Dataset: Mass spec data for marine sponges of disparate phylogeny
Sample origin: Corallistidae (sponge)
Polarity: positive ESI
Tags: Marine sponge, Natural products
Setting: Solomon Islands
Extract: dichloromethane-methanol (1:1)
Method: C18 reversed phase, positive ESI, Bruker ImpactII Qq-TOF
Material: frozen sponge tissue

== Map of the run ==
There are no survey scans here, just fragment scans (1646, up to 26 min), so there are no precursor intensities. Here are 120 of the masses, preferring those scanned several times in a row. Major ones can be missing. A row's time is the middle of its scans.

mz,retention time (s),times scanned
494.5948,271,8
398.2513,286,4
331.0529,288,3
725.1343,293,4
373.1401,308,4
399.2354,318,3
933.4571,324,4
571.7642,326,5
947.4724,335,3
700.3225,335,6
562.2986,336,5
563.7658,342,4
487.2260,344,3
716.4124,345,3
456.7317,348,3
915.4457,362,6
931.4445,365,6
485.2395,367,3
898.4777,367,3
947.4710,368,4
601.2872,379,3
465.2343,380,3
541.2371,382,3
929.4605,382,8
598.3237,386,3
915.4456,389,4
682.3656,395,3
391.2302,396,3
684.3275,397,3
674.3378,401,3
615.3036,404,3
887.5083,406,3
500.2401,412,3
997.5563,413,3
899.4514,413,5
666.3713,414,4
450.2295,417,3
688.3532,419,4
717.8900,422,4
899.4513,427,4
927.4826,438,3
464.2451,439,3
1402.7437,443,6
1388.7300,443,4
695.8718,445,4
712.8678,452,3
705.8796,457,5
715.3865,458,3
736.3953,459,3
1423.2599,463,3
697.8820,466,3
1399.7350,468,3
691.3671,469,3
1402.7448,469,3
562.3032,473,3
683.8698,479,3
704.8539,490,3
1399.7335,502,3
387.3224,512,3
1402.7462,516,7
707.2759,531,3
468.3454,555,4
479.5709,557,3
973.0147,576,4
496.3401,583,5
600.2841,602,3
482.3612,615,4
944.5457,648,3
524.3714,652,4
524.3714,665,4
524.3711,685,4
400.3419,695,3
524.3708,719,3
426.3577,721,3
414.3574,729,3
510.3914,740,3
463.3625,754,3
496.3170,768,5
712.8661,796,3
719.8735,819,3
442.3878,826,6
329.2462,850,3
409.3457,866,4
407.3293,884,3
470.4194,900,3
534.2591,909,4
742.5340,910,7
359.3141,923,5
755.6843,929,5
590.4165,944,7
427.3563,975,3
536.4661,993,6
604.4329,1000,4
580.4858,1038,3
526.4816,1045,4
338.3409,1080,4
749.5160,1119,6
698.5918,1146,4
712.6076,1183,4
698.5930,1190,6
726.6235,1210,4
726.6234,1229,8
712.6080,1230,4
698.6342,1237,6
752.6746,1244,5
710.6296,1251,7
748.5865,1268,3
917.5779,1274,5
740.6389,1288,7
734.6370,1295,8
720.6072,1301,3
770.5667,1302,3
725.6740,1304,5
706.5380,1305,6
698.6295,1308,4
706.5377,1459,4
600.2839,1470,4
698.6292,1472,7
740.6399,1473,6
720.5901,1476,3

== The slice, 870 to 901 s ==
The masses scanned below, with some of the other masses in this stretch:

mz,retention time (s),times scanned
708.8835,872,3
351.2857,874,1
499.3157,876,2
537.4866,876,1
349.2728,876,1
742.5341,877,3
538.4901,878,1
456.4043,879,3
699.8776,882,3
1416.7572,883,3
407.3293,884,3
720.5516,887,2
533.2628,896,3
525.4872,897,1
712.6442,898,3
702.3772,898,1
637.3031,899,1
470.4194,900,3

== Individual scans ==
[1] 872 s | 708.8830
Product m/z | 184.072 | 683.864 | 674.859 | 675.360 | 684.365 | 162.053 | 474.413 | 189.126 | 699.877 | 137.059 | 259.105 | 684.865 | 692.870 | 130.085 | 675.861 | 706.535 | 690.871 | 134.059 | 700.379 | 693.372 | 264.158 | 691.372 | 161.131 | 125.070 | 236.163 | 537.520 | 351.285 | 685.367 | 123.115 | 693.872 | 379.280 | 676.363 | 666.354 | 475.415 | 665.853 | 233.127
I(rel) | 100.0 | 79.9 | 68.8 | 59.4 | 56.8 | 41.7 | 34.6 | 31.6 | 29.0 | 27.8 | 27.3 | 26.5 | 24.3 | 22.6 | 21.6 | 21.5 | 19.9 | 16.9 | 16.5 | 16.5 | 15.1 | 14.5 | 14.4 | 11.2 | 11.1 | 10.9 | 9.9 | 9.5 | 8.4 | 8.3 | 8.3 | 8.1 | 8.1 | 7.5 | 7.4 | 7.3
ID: Neutral losses: H2O to 690.871. Formula: undetermined. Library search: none.

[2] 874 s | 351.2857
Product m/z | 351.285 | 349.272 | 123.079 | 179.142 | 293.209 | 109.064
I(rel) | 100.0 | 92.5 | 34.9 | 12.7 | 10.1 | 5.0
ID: Best ion formula, uncertain: C22H39O3+. This scan alone may not settle the call.

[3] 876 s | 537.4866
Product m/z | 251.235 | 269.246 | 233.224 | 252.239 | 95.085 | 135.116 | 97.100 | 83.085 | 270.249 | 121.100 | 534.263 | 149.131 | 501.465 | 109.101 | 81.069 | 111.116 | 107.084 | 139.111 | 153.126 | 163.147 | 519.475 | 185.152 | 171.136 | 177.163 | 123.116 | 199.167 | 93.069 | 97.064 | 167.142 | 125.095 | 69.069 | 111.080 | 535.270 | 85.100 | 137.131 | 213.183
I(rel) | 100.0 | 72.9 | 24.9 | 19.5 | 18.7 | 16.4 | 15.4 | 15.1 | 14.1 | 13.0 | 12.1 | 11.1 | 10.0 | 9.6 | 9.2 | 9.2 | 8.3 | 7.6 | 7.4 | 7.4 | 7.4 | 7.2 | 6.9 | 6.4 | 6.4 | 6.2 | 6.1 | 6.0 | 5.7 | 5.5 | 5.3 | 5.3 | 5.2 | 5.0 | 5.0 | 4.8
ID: Ion formula C34H65O4+; adduct and structure open.
Peaks:
- 519.475: C34H63O3+ (H2O lost)
- 501.465: C34H61O2+ (2 H2O lost)
- 269.246: C17H33O2+
- 251.235: C17H31O+
- 233.224: C17H29+
- 213.183: C13H25O2+
- 199.167: C12H23O2+
- 185.152: C11H21O2+
- 177.163: C13H21+
- 171.136: C10H19O2+
- 167.142: C11H19O+
- 163.147: C12H19+
- 153.126: C10H17O+
- 149.131: C11H17+
- 139.111: C9H15O+
- 137.131: C10H17+
- 135.116: C10H15+
- 125.095: C8H13O+
- 123.116: C9H15+
- 121.100: C9H13+
- 111.116: C8H15+
- 111.080: C7H11O+
- 109.101: C8H13+
- 107.084: C8H11+
- 97.100: C7H13+
- 97.064: C6H9O+
- 95.085: C7H11+
- 93.069: C7H9+
- 85.100: C6H13+
- 83.085: C6H11+
- 81.069: C6H9+
- 69.069: C5H9+

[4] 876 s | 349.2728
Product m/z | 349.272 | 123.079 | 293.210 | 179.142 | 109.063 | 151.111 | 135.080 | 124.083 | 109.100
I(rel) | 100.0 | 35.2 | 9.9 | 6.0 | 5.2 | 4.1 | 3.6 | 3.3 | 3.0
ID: Ion C22H37O3+, likely [M+H]+ of C22H36O3; structure open.
Peaks:
- 349.272: C22H37O3+ precursor
- 293.210: C18H29O3+ (C4H8 lost)
- 179.142: C12H19O+ (C10H18O2 lost)
- 151.111: C10H15O+ (C12H22O2 lost)
- 135.080: C9H11O+
- 123.079: C8H11O+
- 109.100: C8H13+
- 109.063: C7H9O+

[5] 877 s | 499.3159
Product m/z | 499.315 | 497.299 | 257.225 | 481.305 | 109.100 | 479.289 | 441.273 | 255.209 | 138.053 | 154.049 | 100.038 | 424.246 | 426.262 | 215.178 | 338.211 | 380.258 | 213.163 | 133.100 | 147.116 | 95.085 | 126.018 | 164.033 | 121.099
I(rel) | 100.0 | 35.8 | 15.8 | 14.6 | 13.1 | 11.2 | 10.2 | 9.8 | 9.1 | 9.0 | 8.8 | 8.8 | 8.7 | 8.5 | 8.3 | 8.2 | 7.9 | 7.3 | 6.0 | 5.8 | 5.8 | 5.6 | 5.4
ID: Ion C29H43N2O5+, likely [M+H]+ of C29H42N2O5; structure open.
Peaks:
- 499.315: C29H43N2O5+ precursor
- 481.305: C29H41N2O4+ (H2O lost)
- 441.273: C26H37N2O4+ (C3H6O lost)
- 426.262: C26H36NO4+ (C3H7NO lost)
- 424.246: C26H34NO4+ (C3H9NO lost)
- 380.258: C25H34NO2+ (C4H9NO3 lost)
- 338.211: C22H28NO2+ (C7H15NO3 lost)
- 257.225: C19H29+
- 255.209: C19H27+
- 215.178: C16H23+
- 213.163: C16H21+
- 164.033: C8H6NO3+
- 154.049: C7H8NO3+
- 147.116: C11H15+
- 138.053: C7H8NO2+
- 133.100: C10H13+
- 126.018: C5H4NO3+
- 121.099: C9H13+
- 109.100: C8H13+
- 100.038: C4H6NO2+
- 95.085: C7H11+

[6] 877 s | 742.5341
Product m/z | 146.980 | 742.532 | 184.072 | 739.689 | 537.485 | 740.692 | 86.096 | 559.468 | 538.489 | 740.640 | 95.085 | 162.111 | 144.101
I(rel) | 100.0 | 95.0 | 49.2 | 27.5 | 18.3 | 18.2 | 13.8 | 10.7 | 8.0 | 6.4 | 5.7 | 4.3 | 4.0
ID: Probably PC 31:0, C39H78NO8P, as [M+Na]+.
Peaks:
- 742.532: C39H78NNaO8P+ precursor
- 162.111: C7H16NO3+
- 146.980: C2H5NaO4P+
- 144.101: C7H14NO2+
- 95.085: C7H11+
- 86.096: C5H12N+

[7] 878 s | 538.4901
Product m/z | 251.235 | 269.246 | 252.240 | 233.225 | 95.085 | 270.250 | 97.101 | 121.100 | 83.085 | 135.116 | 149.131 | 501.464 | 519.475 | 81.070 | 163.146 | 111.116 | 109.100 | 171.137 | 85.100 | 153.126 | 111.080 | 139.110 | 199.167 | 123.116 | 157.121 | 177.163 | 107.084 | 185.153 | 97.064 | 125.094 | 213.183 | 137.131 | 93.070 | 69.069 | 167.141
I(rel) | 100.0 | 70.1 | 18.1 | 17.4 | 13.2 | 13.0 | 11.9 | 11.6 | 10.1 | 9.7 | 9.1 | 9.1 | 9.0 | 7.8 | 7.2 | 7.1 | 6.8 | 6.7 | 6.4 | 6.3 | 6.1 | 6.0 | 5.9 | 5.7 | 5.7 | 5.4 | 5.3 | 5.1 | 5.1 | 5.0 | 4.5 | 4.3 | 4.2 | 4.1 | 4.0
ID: Ion formula C34H65O4+; adduct and structure open. The selected precursor is its M+1 isotope peak.

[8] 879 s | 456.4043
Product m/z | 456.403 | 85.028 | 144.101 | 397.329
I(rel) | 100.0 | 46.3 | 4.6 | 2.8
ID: Ion formula C27H54NO4+; adduct and structure open. Likely class: Fatty Acyls.
Peaks:
- 456.403: C27H54NO4+ precursor
- 397.329: C24H45O4+ (C3H9N lost)
- 144.101: C7H14NO2+
- 85.028: C4H5O2+

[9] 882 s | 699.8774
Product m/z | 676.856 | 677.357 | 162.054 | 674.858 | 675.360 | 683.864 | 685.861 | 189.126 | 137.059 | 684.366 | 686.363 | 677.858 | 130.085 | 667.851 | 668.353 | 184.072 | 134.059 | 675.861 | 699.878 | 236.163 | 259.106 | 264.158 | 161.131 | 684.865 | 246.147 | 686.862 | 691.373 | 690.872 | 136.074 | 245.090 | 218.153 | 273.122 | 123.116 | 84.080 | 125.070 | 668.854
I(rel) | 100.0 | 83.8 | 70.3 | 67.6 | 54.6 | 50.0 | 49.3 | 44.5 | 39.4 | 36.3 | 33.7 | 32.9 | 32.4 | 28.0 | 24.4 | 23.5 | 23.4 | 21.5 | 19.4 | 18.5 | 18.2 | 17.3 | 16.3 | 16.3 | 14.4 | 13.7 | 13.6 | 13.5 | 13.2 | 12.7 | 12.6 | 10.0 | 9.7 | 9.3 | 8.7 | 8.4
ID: Neutral losses: CH4O to 667.851. By mass alone: 84.080 C5H10N+. Formula: undetermined. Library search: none.

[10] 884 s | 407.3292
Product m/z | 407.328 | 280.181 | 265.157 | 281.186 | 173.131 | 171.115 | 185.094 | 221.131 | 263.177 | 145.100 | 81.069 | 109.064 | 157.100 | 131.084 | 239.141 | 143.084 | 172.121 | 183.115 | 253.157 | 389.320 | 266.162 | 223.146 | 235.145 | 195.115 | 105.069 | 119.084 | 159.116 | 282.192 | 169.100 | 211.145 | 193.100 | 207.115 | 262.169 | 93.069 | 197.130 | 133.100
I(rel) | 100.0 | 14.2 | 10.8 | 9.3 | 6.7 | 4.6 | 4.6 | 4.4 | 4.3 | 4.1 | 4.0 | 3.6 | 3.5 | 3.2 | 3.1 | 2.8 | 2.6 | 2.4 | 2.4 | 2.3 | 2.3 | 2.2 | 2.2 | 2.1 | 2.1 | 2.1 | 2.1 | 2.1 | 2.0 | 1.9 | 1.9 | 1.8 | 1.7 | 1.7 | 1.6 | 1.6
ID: Best ion formula, uncertain: C29H43O+.
Peaks:
- 407.328: C29H43O+ precursor
- 389.320: C29H41+ (H2O lost)
- 281.186: C20H25O+ (C9H18 lost)
- 265.157: C19H21O+ (C10H22 lost)
- 263.177: C20H23+ (C9H20O lost)
- 253.157: C18H21O+ (C11H22 lost)
- 239.141: C17H19O+ (C12H24 lost)
- 235.145: C18H19+ (C11H24O lost)
- 223.146: C17H19+ (C12H24O lost)
- 221.131: C17H17+ (C12H26O lost)
- 211.145: C16H19+ (C13H24O lost)
- 207.115: C16H15+
- 197.130: C15H17+
- 195.115: C15H15+
- 193.100: C15H13+
- 185.094: C13H13O+
- 183.115: C14H15+
- 173.131: C13H17+
- 171.115: C13H15+
- 169.100: C13H13+
- 159.116: C12H15+
- 157.100: C12H13+
- 145.100: C11H13+
- 143.084: C11H11+
- 133.100: C10H13+
- 131.084: C10H11+
- 119.084: C9H11+
- 109.064: C7H9O+
- 105.069: C8H9+
- 93.069: C7H9+
- 81.069: C6H9+

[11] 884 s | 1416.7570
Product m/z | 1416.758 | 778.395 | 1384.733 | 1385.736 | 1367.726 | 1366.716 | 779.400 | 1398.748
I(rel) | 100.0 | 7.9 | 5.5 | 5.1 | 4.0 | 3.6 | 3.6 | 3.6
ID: Ion formula C66H106N13O21+; adduct and structure open.
Peaks:
- 1416.758: C66H106N13O21+ precursor
- 1398.748: C66H104N13O20+ (H2O lost)
- 1384.733: C65H102N13O20+ (CH4O lost)

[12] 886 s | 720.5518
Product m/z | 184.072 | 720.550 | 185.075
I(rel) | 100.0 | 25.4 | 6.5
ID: Level 3: PC 31:0 | C39H78NO8P | [M+H]+.
Peaks:
- 720.550: C39H79NO8P+ precursor
- 184.072: C5H15NO4P+

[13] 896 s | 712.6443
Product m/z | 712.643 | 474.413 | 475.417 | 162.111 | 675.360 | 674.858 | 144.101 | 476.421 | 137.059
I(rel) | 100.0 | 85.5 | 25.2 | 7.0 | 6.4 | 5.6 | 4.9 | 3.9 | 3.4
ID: Formula candidates: C43H86NO6+, score 0.51. Under C43H86NO6+: fragment formulas: 474.413 C27H56NO5+, 162.111 C7H16NO3+, 137.059 C8H9O2+. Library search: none.

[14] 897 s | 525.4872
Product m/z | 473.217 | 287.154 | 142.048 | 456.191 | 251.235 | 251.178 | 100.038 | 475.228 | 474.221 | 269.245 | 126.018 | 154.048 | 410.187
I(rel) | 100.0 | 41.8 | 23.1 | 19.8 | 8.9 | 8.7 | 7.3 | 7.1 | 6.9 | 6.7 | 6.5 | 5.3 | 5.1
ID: Ion formula C33H65O4+; adduct and structure open. This scan alone may not settle the call. Some main peaks are unassigned, so the spectrum may be mixed.

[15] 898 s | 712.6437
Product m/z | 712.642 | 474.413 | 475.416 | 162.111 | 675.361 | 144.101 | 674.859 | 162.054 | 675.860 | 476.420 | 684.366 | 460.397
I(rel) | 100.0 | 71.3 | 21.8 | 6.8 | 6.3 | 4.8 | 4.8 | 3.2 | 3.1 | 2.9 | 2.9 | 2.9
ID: Formula candidates: C43H86NO6+, score 0.60. Under C43H86NO6+: assigned product ions: 474.413 C27H56NO5+, 460.397 C26H54NO5+, 162.111 C7H16NO3+, 162.054 C9H8NO2+. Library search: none.

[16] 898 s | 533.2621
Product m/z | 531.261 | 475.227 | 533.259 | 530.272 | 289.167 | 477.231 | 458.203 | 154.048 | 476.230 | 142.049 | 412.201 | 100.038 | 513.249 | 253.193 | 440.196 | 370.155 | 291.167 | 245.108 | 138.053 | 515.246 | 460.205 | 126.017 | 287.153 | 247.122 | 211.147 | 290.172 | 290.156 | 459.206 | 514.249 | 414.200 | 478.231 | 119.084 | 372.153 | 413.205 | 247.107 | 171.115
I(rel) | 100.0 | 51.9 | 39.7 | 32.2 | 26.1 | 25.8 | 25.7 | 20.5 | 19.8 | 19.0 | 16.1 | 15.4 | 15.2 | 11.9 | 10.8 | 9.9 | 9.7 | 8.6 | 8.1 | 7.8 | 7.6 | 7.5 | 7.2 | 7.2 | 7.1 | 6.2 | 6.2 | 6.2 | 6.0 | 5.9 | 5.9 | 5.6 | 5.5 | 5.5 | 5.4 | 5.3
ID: Best ion formula, uncertain: C29H43KNaO5+. This ion alone may not settle the call. Some main peaks are unassigned, so the spectrum may be mixed.

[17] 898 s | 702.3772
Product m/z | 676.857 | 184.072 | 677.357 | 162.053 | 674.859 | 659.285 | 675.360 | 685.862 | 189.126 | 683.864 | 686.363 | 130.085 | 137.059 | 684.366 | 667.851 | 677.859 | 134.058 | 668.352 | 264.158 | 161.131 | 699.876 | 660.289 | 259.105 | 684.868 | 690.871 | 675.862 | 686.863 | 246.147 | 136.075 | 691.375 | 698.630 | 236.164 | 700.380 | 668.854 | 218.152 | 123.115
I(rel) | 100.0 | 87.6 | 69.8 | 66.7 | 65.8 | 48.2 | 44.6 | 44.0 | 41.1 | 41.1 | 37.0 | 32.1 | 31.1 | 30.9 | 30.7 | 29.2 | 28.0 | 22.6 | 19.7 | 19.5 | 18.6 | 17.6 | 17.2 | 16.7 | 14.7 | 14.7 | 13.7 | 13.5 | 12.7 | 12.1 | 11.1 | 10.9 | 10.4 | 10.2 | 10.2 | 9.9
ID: Neutral losses: H2O to 684.366, HCN to 675.360. Formula: undetermined. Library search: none.

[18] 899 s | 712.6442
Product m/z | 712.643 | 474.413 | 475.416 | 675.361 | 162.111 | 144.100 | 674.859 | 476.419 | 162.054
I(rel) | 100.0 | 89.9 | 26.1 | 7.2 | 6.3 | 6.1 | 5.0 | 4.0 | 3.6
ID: Formula candidates: C43H86NO6+, score 0.51. Under C43H86NO6+: fragment formulas: 474.413 C27H56NO5+, 162.111 C7H16NO3+, 162.054 C9H8NO2+. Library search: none.

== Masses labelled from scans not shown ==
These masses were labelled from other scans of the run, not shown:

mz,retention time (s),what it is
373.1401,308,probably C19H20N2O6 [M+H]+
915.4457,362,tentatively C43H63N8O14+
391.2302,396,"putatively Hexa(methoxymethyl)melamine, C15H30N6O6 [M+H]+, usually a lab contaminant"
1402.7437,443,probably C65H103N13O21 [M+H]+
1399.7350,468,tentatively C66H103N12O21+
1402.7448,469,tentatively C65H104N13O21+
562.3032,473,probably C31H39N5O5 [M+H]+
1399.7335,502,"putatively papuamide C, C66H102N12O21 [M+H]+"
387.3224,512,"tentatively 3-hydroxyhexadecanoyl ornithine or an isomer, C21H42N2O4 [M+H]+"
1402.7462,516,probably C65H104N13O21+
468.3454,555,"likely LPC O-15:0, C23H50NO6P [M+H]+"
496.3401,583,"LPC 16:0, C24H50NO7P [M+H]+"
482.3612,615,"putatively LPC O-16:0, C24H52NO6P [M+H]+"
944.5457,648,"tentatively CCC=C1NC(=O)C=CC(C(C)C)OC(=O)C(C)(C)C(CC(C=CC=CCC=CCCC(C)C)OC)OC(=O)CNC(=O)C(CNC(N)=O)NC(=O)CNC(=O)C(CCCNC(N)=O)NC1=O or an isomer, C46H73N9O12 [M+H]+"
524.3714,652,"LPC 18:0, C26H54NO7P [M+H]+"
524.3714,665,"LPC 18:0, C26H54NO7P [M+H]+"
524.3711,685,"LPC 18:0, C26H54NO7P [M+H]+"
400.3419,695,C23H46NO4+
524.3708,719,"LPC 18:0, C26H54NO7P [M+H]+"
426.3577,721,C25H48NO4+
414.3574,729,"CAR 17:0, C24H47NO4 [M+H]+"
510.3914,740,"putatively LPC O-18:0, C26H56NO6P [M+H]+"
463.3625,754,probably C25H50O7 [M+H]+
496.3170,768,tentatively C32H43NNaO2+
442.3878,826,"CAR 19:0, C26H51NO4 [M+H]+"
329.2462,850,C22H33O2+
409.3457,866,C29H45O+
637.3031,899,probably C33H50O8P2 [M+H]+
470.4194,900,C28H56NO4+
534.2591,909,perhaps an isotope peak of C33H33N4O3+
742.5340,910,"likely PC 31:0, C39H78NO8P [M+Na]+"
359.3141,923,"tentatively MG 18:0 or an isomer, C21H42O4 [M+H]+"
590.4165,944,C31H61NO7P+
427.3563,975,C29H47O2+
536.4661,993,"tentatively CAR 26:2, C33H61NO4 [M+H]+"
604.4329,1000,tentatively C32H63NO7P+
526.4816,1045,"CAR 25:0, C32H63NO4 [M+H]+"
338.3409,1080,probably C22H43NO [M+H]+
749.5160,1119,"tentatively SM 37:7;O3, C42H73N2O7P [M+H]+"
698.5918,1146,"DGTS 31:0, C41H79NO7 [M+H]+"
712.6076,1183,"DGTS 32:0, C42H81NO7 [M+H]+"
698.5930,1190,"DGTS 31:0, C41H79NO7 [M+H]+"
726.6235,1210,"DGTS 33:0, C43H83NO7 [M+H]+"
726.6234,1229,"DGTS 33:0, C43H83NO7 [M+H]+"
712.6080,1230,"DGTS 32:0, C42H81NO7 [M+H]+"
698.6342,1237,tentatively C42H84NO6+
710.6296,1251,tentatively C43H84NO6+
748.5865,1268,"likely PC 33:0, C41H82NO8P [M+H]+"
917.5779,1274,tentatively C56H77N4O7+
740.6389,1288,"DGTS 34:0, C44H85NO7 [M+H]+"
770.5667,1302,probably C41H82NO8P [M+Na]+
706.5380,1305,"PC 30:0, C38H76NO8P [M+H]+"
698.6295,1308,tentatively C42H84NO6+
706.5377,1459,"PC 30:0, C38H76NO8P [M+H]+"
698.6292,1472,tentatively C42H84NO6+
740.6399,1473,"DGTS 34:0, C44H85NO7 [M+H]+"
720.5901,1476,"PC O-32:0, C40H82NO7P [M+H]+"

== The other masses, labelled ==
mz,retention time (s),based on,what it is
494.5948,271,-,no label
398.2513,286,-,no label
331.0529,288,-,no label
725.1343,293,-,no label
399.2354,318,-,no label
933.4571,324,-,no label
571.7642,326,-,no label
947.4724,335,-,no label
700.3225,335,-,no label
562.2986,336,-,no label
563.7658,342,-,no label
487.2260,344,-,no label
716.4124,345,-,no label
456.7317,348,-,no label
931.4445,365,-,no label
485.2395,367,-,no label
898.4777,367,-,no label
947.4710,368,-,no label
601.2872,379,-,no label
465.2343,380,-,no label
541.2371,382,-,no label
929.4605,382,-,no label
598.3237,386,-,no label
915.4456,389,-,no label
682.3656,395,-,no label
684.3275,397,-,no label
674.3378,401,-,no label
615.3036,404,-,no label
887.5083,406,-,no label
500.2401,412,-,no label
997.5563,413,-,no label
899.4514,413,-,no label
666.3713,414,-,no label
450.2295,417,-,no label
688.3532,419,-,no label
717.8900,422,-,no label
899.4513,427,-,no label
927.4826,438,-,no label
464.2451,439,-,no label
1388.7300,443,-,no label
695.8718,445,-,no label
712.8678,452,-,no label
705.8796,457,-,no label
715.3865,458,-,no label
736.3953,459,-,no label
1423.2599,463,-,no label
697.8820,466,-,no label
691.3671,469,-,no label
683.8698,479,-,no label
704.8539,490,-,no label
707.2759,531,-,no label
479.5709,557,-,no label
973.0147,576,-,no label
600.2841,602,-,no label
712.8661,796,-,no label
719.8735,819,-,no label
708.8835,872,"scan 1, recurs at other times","no label (perhaps background, or a peak's tail)"
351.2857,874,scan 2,tentatively C22H39O3+
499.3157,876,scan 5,probably C29H42N2O5 [M+H]+
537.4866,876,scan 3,C34H65O4+
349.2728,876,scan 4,probably C22H36O3 [M+H]+
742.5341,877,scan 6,"likely PC 31:0, C39H78NO8P [M+Na]+"
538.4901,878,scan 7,perhaps an isotope peak of C34H65O4+
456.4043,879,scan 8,C27H54NO4+
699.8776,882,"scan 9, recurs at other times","no label (perhaps background, or a peak's tail)"
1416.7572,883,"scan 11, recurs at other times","C66H106N13O21+ (perhaps background, or a peak's tail)"
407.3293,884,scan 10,tentatively C29H43O+
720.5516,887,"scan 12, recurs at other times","PC 31:0, C39H78NO8P [M+H]+ (perhaps background, or a peak's tail)"
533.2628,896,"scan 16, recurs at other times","tentatively C29H43KNaO5+ (the spectrum may be mixed) (perhaps background, or a peak's tail)"
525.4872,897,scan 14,probably C33H65O4+ (the spectrum may be mixed)
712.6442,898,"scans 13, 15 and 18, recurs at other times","no label (perhaps background, or a peak's tail)"
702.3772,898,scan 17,no label
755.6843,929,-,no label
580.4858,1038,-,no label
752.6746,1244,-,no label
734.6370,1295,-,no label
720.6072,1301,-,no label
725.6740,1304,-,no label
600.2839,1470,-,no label